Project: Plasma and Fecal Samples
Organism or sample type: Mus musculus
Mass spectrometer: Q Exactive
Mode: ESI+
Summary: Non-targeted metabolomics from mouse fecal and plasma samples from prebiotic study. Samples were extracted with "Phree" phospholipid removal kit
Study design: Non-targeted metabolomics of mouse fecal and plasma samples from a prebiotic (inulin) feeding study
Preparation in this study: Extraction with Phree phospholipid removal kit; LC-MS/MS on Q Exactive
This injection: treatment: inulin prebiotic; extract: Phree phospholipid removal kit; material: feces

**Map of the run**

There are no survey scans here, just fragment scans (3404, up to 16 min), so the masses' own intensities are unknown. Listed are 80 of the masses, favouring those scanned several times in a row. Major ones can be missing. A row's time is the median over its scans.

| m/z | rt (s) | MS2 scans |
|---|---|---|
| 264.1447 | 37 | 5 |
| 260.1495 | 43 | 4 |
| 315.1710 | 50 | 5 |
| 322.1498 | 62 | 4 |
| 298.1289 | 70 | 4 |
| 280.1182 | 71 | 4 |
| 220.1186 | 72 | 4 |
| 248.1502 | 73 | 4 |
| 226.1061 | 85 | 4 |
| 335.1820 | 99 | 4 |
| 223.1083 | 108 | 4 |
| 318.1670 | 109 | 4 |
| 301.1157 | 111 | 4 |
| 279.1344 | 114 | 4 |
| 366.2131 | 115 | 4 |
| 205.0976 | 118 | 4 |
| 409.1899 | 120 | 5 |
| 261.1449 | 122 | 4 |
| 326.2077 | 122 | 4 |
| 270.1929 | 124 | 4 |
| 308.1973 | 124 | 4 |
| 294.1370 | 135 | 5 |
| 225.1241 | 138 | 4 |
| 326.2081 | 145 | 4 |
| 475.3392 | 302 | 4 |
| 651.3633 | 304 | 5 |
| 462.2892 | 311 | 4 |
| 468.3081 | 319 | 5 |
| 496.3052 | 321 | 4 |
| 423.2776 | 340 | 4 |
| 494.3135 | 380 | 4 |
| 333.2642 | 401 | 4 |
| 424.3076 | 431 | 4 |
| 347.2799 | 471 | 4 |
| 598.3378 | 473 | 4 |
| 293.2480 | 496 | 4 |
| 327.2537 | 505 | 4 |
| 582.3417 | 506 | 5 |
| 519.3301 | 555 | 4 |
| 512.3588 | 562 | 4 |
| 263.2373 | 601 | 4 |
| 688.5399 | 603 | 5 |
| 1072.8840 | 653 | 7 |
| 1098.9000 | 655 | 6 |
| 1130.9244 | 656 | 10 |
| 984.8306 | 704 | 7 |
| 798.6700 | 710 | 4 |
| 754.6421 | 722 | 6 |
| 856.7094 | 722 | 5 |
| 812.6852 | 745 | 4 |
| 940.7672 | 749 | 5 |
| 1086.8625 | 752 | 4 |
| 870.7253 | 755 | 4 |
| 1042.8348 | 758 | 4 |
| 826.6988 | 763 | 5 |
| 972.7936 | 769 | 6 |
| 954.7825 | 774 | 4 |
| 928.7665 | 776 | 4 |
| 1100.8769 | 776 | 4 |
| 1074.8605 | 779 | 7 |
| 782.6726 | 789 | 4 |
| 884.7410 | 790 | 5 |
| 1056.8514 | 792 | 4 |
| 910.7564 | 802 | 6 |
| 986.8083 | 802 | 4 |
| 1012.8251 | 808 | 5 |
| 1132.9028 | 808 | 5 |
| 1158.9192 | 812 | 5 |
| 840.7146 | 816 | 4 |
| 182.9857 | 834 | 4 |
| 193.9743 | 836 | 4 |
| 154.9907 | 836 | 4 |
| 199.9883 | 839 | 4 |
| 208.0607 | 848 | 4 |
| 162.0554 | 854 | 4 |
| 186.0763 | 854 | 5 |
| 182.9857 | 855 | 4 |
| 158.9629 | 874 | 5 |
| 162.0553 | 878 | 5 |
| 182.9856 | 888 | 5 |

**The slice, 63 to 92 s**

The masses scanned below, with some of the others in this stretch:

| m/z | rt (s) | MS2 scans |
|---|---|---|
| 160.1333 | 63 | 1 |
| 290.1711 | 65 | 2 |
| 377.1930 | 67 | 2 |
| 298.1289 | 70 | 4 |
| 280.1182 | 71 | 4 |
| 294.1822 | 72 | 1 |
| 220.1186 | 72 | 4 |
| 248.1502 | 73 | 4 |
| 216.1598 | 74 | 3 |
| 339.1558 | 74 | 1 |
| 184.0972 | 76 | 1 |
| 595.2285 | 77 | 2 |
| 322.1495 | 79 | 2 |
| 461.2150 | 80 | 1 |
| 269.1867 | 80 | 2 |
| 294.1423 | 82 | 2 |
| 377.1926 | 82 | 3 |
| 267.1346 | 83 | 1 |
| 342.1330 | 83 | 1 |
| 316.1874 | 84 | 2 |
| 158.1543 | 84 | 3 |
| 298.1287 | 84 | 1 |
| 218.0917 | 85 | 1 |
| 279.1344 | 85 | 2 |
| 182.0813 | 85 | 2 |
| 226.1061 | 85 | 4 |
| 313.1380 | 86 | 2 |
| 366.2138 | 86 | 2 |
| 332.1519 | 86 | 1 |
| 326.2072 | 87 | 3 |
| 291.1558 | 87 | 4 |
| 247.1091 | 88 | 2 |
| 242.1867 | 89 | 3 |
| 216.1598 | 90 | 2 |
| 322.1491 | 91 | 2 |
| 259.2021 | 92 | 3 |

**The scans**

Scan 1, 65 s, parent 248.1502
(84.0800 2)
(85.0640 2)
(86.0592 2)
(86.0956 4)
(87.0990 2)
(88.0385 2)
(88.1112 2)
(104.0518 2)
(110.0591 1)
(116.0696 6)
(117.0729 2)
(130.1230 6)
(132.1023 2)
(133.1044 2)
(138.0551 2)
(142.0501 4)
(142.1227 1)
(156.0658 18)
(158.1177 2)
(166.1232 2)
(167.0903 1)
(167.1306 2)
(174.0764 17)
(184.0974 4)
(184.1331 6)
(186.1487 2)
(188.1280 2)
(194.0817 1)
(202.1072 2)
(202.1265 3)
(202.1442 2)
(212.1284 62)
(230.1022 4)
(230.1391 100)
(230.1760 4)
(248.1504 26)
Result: Ion C11H22NO5+, likely [M+H]+ of C11H21NO5; structure open.
Peaks:
m/z 130.1230 C7H16NO+ (loss of C4H6O4)
m/z 174.0764 C7H12NO4+ (loss of C4H10O)
m/z 184.0974 C9H14NO3+
m/z 184.1331 C10H18NO2+ (loss of CH2O2 + H2O)
m/z 212.1284 C11H18NO3+ (loss of 2 H2O)
m/z 230.1391 C11H20NO4+ (loss of H2O)
m/z 248.1504 C11H22NO5+ precursor

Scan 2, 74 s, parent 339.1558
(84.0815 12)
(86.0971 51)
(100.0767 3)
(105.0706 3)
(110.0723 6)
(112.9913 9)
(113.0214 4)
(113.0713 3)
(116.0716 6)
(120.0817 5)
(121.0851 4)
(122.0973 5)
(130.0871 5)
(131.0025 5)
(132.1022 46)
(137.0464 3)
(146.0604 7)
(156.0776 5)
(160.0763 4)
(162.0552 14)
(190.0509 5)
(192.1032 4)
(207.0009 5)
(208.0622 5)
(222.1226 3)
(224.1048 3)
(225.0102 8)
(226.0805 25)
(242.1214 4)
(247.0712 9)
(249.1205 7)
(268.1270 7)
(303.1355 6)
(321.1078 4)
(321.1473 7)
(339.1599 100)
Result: Losses from the precursor: 2 H2O to 303.1355. Fragments with one fitting formula: 132.1022 C6H14NO2+, 130.0871 C6H12NO2+, 122.0973 C8H12N+, 120.0817 C8H10N+, 116.0716 C5H10NO2+, 113.0713 C5H9N2O+, 105.0706 C8H9+, 100.0767 C5H10NO+, 86.0971 C5H12N+, 84.0815 C5H10N+. Possible markers: 86.0971 (leucine or isoleucine immonium), 84.0815 (lysine or pipecolate immonium).

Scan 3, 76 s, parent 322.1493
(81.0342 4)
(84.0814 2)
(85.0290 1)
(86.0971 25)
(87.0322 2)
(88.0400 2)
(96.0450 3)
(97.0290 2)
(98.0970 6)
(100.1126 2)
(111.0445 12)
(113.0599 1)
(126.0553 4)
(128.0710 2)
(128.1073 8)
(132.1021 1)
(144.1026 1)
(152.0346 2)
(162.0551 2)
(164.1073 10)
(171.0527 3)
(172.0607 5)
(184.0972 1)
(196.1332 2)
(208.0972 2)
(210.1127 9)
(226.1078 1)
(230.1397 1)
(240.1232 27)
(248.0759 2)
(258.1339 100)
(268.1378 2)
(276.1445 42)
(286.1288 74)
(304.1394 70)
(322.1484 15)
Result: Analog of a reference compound (CC(C)(C)C(N)C(=O)OCC(=O)C(O)C(O)C(O)CO); mass difference +27.9949, +CO. Likely C13H23NO8, observed as [M+H]+. The scaffold is a hypothesis.
Peaks:
m/z 84.0814 C5H10N+
m/z 85.0290 C4H5O2+
m/z 86.0971 C5H12N+
m/z 97.0290 C5H5O2+
m/z 98.0970 C6H12N+
m/z 128.1073 C7H14NO+ (loss of C6H10O7)
m/z 132.1021 C6H14NO2+ (loss of C7H10O6)
m/z 144.1026 C7H14NO2+ (loss of C6H10O6)
m/z 164.1073 C10H14NO+
m/z 210.1127 C11H16NO3+
m/z 230.1397 C11H20NO4+ (loss of C2H4O4)
m/z 240.1232 C12H18NO4+
m/z 258.1339 C12H20NO5+ (loss of CH2O2 + H2O)
m/z 276.1445 C12H22NO6+ (loss of CH2O2)
m/z 286.1288 C13H20NO6+ (loss of 2 H2O)
m/z 304.1394 C13H22NO7+ (loss of H2O)
m/z 322.1484 C13H24NO8+ precursor

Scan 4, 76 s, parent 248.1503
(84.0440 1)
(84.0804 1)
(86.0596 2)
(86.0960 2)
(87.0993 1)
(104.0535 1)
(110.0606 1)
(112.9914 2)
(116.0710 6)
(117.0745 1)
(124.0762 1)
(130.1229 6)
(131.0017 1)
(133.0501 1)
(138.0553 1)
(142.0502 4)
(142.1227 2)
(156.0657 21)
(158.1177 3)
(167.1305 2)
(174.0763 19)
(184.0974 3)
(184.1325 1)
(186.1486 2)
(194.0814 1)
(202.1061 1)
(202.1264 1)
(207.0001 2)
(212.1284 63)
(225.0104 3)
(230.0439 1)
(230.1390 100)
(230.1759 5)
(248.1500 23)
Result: Ion C11H22NO5+, likely [M+H]+ of C11H21NO5; structure open.
Peaks:
m/z 116.0710 C5H10NO2+ (loss of C6H12O3)
m/z 130.1229 C7H16NO+ (loss of C4H6O4)
m/z 174.0763 C7H12NO4+ (loss of C4H10O)
m/z 212.1284 C11H18NO3+ (loss of 2 H2O)
m/z 230.1390 C11H20NO4+ (loss of H2O)
m/z 248.1500 C11H22NO5+ precursor

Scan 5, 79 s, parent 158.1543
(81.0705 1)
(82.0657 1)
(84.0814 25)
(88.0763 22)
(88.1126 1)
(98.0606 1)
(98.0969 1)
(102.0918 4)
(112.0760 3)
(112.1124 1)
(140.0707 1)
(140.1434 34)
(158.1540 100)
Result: Ion C9H20NO+, likely [M+H]+ of C9H19NO; structure open.
Ranked candidates for C9H19NO [M+H]+:
0.10 N-pentylbutanamide, CCCCCNC(=O)CCC
0.90 not listed
Peaks:
m/z 84.0814 C5H10N+ (loss of C4H10O)
m/z 88.0763 C4H10NO+ (loss of C5H10)
m/z 102.0918 C5H12NO+ (loss of C4H8)
m/z 140.1434 C9H18N+ (loss of H2O)
m/z 158.1540 C9H20NO+ precursor

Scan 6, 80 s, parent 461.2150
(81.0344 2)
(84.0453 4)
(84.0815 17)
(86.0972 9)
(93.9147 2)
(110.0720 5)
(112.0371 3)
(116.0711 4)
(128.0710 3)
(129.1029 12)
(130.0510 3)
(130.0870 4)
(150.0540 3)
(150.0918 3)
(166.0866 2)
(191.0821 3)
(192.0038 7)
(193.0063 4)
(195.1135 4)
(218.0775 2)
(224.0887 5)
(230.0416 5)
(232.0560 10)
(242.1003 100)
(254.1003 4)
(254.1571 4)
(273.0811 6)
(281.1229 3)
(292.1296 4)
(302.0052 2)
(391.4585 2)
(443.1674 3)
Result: Fragments with one fitting formula: 129.1029 C6H13N2O+, 86.0972 C5H12N+, 84.0815 C5H10N+. Possible markers: 84.0815 (lysine or pipecolate immonium).

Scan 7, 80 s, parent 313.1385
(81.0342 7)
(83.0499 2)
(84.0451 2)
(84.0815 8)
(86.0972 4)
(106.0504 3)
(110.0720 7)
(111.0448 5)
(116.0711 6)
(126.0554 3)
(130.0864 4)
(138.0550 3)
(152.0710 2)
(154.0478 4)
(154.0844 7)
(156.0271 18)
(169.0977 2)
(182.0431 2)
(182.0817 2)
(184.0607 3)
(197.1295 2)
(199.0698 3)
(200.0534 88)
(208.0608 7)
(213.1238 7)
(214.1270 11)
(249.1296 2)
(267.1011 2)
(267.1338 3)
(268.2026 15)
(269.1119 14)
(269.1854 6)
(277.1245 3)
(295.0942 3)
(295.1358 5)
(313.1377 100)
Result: Ion C12H22N2NaO6+, likely [M+Na]+ of C12H22N2O6; structure open. Class: Carboxylic acids and derivatives.
Peaks:
m/z 81.0342 C5H5O+
m/z 84.0815 C5H10N+
m/z 86.0972 C5H12N+
m/z 111.0448 C6H7O2+
m/z 116.0711 C5H10NO2+ (loss of C7H12NNaO4)
m/z 130.0864 C6H12NO2+ (loss of C6H10NNaO4)
m/z 154.0478 C5H9NNaO3+ (loss of C7H13NO3)
m/z 154.0844 C6H13NNaO2+ (loss of C6H9NO4)
m/z 156.0271 C4H7NNaO4+ (loss of C8H15NO2)
m/z 200.0534 C6H11NNaO5+ (loss of C6H11NO)
m/z 208.0608 C10H10NO4+
m/z 213.1238 C10H17N2O3+ (loss of C2H5NaO3)
m/z 269.1119 C10H18N2NaO5+ (loss of C2H4O)
m/z 313.1377 C12H22N2NaO6+ precursor

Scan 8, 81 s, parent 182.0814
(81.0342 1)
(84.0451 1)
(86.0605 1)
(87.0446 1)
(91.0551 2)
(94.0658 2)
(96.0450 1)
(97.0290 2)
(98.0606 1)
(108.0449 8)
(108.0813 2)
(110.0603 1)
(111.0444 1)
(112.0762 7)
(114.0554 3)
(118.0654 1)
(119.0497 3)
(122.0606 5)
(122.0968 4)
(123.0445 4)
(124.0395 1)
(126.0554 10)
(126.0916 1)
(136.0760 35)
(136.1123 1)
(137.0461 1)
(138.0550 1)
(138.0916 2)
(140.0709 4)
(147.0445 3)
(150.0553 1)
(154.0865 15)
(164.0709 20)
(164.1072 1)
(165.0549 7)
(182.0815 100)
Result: Composition C9H12NO3+; not identified further.
Peaks:
m/z 86.0605 C4H8NO+ (loss of C5H4O2)
m/z 91.0551 C7H7+ (loss of C2H5NO3)
m/z 94.0658 C6H8N+ (loss of C3H4O3)
m/z 97.0290 C5H5O2+ (loss of C4H7NO)
m/z 108.0449 C6H6NO+ (loss of C3H6O2)
m/z 108.0813 C7H10N+ (loss of C2H2O3)
m/z 112.0762 C6H10NO+ (loss of C3H2O2)
m/z 114.0554 C5H8NO2+ (loss of C4H4O)
m/z 119.0497 C8H7O+ (loss of CH5NO2)
m/z 122.0606 C7H8NO+ (loss of C2H4O2)
m/z 123.0445 C7H7O2+ (loss of C2H5NO)
m/z 124.0395 C6H6NO2+ (loss of C3H6O)
m/z 126.0554 C6H8NO2+ (loss of C3H4O)
m/z 126.0916 C7H12NO+ (loss of C2O2)
m/z 136.0760 C8H10NO+ (loss of CH2O2)
m/z 138.0916 C8H12NO+ (loss of CO2)
m/z 140.0709 C7H10NO2+ (loss of C2H2O)
m/z 147.0445 C9H7O2+ (loss of H2O + NH3)
m/z 154.0865 C8H12NO2+ (loss of CO)
m/z 164.0709 C9H10NO2+ (loss of H2O)
m/z 165.0549 C9H9O3+ (loss of NH3)
m/z 182.0815 C9H12NO3+ precursor

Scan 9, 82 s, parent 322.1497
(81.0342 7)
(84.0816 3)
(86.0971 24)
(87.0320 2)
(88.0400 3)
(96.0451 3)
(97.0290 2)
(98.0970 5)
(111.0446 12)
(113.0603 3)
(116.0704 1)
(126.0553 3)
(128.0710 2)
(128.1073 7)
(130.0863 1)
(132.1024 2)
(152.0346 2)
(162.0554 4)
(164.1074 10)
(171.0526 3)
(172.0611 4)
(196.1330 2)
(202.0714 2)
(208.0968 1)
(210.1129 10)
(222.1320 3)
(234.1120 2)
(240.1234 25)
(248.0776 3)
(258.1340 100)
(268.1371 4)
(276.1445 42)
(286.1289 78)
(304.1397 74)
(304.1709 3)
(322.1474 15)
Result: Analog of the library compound (CC(C)(C)C(N)C(=O)OCC(=O)C(O)C(O)C(O)CO); mass difference +27.9949, +CO. Ion C13H24NO8+, neutral C13H23NO8. The scaffold is a hypothesis.
Peaks:
m/z 84.0816 C5H10N+
m/z 86.0971 C5H12N+
m/z 97.0290 C5H5O2+
m/z 98.0970 C6H12N+
m/z 128.1073 C7H14NO+ (loss of C6H10O7)
m/z 132.1024 C6H14NO2+ (loss of C7H10O6)
m/z 164.1074 C10H14NO+
m/z 210.1129 C11H16NO3+
m/z 240.1234 C12H18NO4+
m/z 258.1340 C12H20NO5+ (loss of CH2O2 + H2O)
m/z 276.1445 C12H22NO6+ (loss of CH2O2)
m/z 286.1289 C13H20NO6+ (loss of 2 H2O)
m/z 304.1397 C13H22NO7+ (loss of H2O)
m/z 322.1474 C13H24NO8+ precursor

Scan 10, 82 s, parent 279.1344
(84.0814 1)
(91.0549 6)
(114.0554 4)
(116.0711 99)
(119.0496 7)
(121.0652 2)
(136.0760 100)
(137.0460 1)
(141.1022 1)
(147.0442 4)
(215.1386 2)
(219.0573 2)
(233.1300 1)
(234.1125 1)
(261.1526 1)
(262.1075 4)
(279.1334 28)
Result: [M+H]+, C14H18N2O4, NC(Cc1ccc(O)cc1)C(=O)N1CCCC1C(=O)O, tyrosyl-proline [level 2]. Belongs to Carboxylic acids and derivatives.
Peaks:
m/z 91.0549 C7H7+ benzyl/tropylium
m/z 114.0554 C5H8NO2+ (loss of C9H11NO2)
m/z 116.0711 C5H10NO2+ (loss of C9H9NO2)
m/z 119.0496 C8H7O+ (loss of C6H12N2O3)
m/z 121.0652 C8H9O+ (loss of C6H10N2O3)
m/z 136.0760 C8H10NO+ tyrosine immonium
m/z 147.0442 C9H7O2+ (loss of C5H12N2O2)
m/z 234.1125 C13H16NO3+ (loss of CH3NO)
m/z 262.1075 C14H16NO4+ (loss of NH3)
m/z 279.1334 C14H19N2O4+ precursor

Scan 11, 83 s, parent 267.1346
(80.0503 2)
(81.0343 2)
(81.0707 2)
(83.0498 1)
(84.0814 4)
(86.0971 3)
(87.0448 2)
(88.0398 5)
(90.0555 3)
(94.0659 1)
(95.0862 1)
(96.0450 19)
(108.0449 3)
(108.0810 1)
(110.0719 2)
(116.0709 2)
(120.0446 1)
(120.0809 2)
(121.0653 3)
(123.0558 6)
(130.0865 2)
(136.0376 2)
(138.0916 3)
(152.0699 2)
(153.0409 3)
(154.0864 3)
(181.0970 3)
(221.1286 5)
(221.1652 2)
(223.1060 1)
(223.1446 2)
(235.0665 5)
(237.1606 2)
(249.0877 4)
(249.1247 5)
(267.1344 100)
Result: Ion C13H19N2O4+, likely [M+H]+ of C13H18N2O4; structure open.
Peaks:
m/z 80.0503 C5H6N+ (loss of C8H13NO4)
m/z 81.0343 C5H5O+ (loss of C8H14N2O3)
m/z 81.0707 C6H9+ (loss of C7H10N2O4)
m/z 83.0498 C5H7O+ (loss of C8H12N2O3)
m/z 84.0814 C5H10N+ (loss of C8H9NO4)
m/z 86.0971 C5H12N+ (loss of C8H7NO4)
m/z 87.0448 C4H7O2+ (loss of C9H12N2O2)
m/z 88.0398 C3H6NO2+ (loss of C10H13NO2)
m/z 90.0555 C3H8NO2+ (loss of C10H11NO2)
m/z 94.0659 C6H8N+ (loss of C7H11NO4)
m/z 95.0862 C7H11+ (loss of C6H8N2O4)
m/z 96.0450 C5H6NO+ (loss of C8H13NO3)
m/z 108.0449 C6H6NO+ (loss of C7H13NO3)
m/z 108.0810 C7H10N+ (loss of C6H9NO4)
m/z 116.0709 C5H10NO2+ (loss of C8H9NO2)
m/z 120.0446 C7H6NO+ (loss of C6H13NO3)
m/z 120.0809 C8H10N+ (loss of C5H9NO4)
m/z 121.0653 C8H9O+ (loss of C5H10N2O3)
m/z 123.0558 C6H7N2O+ (loss of C7H12O3)
m/z 130.0865 C6H12NO2+ (loss of C7H7NO2)
m/z 138.0916 C8H12NO+ (loss of C5H7NO3)
m/z 154.0864 C8H12NO2+ (loss of C5H7NO2)
m/z 181.0970 C9H13N2O2+ (loss of C4H6O2)
m/z 221.1286 C12H17N2O2+ (loss of CH2O2)
m/z 223.1446 C12H19N2O2+ (loss of CO2)
m/z 249.1247 C13H17N2O3+ (loss of H2O)
m/z 267.1344 C13H19N2O4+ precursor

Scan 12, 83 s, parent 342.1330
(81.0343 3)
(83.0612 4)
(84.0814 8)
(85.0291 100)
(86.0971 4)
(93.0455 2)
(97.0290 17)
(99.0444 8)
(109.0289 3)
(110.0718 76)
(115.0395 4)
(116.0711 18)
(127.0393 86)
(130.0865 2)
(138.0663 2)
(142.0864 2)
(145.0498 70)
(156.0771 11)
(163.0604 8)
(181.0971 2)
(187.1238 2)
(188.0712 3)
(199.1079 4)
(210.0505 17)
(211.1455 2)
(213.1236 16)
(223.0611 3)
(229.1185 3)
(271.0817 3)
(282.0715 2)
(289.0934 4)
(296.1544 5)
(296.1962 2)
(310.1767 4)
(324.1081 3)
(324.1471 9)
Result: Fragments with one fitting formula: 156.0771 C6H10N3O2+, 127.0393 C6H7O3+, 116.0711 C5H10NO2+, 99.0444 C5H7O2+, 97.0290 C5H5O2+, 85.0291 C4H5O2+, 84.0814 C5H10N+.

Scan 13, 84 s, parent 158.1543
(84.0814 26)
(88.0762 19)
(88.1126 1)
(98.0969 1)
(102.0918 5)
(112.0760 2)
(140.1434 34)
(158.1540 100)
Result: Ion C9H20NO+, likely [M+H]+ of C9H19NO; structure open.
Ranked candidates for C9H19NO [M+H]+:
0.10 N-pentylbutanamide, CCCCCNC(=O)CCC
0.90 not listed
Peaks:
m/z 84.0814 C5H10N+ (loss of C4H10O)
m/z 88.0762 C4H10NO+ (loss of C5H10)
m/z 98.0969 C6H12N+ (loss of C3H8O)
m/z 102.0918 C5H12NO+ (loss of C4H8)
m/z 140.1434 C9H18N+ (loss of H2O)
m/z 158.1540 C9H20NO+ precursor

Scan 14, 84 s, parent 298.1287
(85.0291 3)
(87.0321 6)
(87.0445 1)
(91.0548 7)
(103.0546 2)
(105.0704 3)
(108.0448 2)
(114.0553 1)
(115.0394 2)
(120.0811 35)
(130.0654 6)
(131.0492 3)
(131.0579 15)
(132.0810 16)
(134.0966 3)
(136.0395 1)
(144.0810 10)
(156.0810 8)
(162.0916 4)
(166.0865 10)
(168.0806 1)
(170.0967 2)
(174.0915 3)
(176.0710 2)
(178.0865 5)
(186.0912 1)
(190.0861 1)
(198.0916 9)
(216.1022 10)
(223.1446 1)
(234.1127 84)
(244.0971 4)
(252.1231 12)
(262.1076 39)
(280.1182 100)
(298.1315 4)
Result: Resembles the [M+H]+ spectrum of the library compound (O=CC(NC(Cc1ccccc1)C(=O)O)C(O)C(O)C(O)CO, m/z 328.1391); the precursor differs by -CH2O. Likely C14H19NO6, observed as [M+H]+. The scaffold is a hypothesis.
Peaks:
m/z 85.0291 C4H5O2+
m/z 87.0445 C4H7O2+
m/z 91.0548 C7H7+
m/z 103.0546 C8H7+ (loss of C6H13NO6)
m/z 105.0704 C8H9+ (loss of C6H11NO6)
m/z 114.0553 C5H8NO2+ (loss of C9H12O4)
m/z 120.0811 C8H10N+ (loss of C6H10O6)
m/z 130.0654 C9H8N+ (loss of C5H12O6)
m/z 131.0492 C9H7O+ (loss of C5H13NO5)
m/z 132.0810 C9H10N+ (loss of C5H10O6)
m/z 144.0810 C10H10N+ (loss of C4H10O6)
m/z 156.0810 C11H10N+
m/z 162.0916 C10H12NO+ (loss of C4H8O5)
m/z 166.0865 C9H12NO2+ (loss of C5H8O4)
m/z 168.0806 C12H10N+
m/z 170.0967 C12H12N+
m/z 174.0915 C11H12NO+ (loss of C3H8O5)
m/z 178.0865 C10H12NO2+ (loss of C4H8O4)
m/z 186.0912 C12H12NO+
m/z 190.0861 C11H12NO2+ (loss of C3H8O4)
m/z 198.0916 C13H12NO+
m/z 216.1022 C13H14NO2+
m/z 234.1127 C13H16NO3+ (loss of CH2O2 + H2O)
m/z 244.0971 C14H14NO3+ (loss of 3 H2O)
m/z 252.1231 C13H18NO4+ (loss of CH2O2)
m/z 262.1076 C14H16NO4+ (loss of 2 H2O)
m/z 280.1182 C14H18NO5+ (loss of H2O)
m/z 298.1315 C14H20NO6+ precursor

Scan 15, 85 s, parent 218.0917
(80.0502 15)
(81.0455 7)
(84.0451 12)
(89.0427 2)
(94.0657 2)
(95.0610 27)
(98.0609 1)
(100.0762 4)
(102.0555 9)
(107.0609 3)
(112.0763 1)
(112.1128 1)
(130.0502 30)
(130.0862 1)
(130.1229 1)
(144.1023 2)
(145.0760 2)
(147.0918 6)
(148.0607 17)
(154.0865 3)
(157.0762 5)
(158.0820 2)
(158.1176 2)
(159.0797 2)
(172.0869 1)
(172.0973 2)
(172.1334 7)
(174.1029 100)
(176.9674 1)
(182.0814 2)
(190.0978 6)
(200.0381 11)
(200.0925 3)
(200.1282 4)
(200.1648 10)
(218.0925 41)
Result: Ion C11H12N3O2+, likely [M+H]+ of C11H11N3O2; structure open.
Peaks:
m/z 80.0502 C5H6N+ (loss of C6H6N2O2)
m/z 81.0455 C4H5N2+ (loss of C7H7NO2)
m/z 84.0451 C4H6NO+ (loss of C7H6N2O)
m/z 95.0610 C5H7N2+ (loss of C6H5NO2)
m/z 102.0555 C4H8NO2+ (loss of C7H4N2)
m/z 147.0918 C9H11N2+ (loss of C2HNO2)
m/z 157.0762 C10H9N2+ (loss of CH3NO2)
m/z 174.1029 C10H12N3+ (loss of CO2)
m/z 190.0978 C10H12N3O+ (loss of CO)
m/z 218.0925 C11H12N3O2+ precursor

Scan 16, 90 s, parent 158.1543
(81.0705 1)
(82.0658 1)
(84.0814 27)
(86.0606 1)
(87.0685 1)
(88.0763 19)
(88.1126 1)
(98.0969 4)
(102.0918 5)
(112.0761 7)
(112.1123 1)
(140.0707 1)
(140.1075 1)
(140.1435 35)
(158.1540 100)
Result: Ion C9H20NO+, likely [M+H]+ of C9H19NO; structure open.
Ranked candidates for C9H19NO [M+H]+:
0.10 N-pentylbutanamide, CCCCCNC(=O)CCC
0.90 not listed
Peaks:
m/z 84.0814 C5H10N+ (loss of C4H10O)
m/z 86.0606 C4H8NO+ (loss of C5H12)
m/z 88.0763 C4H10NO+ (loss of C5H10)
m/z 98.0969 C6H12N+ (loss of C3H8O)
m/z 102.0918 C5H12NO+ (loss of C4H8)
m/z 140.1435 C9H18N+ (loss of H2O)
m/z 158.1540 C9H20NO+ precursor

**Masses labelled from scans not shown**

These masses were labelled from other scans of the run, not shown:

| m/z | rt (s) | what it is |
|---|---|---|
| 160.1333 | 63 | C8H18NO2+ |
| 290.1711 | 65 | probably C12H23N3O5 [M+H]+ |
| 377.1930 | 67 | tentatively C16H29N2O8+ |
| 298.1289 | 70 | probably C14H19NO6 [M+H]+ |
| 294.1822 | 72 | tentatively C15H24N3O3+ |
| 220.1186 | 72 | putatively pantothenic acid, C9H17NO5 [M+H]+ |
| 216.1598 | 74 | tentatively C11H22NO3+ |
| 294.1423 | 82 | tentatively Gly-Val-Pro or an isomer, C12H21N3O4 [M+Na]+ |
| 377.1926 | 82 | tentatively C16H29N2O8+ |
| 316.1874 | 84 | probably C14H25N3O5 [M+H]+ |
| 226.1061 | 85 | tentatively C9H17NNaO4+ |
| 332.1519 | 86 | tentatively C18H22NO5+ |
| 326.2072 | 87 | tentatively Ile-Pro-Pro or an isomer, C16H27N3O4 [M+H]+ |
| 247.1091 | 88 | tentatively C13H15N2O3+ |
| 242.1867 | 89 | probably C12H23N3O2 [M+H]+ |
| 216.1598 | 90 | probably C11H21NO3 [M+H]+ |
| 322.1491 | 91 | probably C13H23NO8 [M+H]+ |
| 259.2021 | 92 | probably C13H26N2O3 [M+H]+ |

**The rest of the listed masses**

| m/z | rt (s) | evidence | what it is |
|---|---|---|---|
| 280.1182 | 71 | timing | probably [M+H-H2O]+ of the molecule that gives 298.1289 (C14H19NO6) |
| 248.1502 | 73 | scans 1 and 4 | probably C11H21NO5 [M+H]+ |
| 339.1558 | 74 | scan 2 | not assigned |
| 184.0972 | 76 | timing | probably [M+H-2H2O]+ of the molecule that gives 220.1186 (putatively pantothenic acid) |
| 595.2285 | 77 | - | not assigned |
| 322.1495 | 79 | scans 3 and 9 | probably C13H23NO8 [M+H]+ |
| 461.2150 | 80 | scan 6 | not assigned |
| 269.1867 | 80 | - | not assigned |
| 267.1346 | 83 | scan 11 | probably C13H18N2O4 [M+H]+ |
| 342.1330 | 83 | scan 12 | not assigned |
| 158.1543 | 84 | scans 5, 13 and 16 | probably C9H19NO [M+H]+ |
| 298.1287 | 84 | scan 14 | probably C14H19NO6 [M+H]+ |
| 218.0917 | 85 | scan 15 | probably C11H11N3O2 [M+H]+ |
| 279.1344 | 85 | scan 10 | putatively tyrosyl-proline, C14H18N2O4 [M+H]+ |
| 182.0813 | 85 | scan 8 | C9H12NO3+ |
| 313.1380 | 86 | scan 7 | probably C12H22N2O6 [M+Na]+ |
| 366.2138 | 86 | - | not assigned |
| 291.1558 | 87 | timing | probably [M+H]+ of the molecule that gives 313.1380 (C12H22N2O6) |

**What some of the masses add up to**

- At 70 s, 2 masses probably come from one molecule, C14H19NO6: 298.1289 [M+H]+ and 280.1182 [M+H-H2O]+.
- At 72 s, 2 masses probably come from one molecule, putatively pantothenic acid (C9H17NO5): 220.1186 [M+H]+ and 184.0972 [M+H-2H2O]+.
- At 86 s, 2 masses probably come from one molecule, C12H22N2O6: 313.1380 [M+Na]+ and 291.1558 [M+H]+.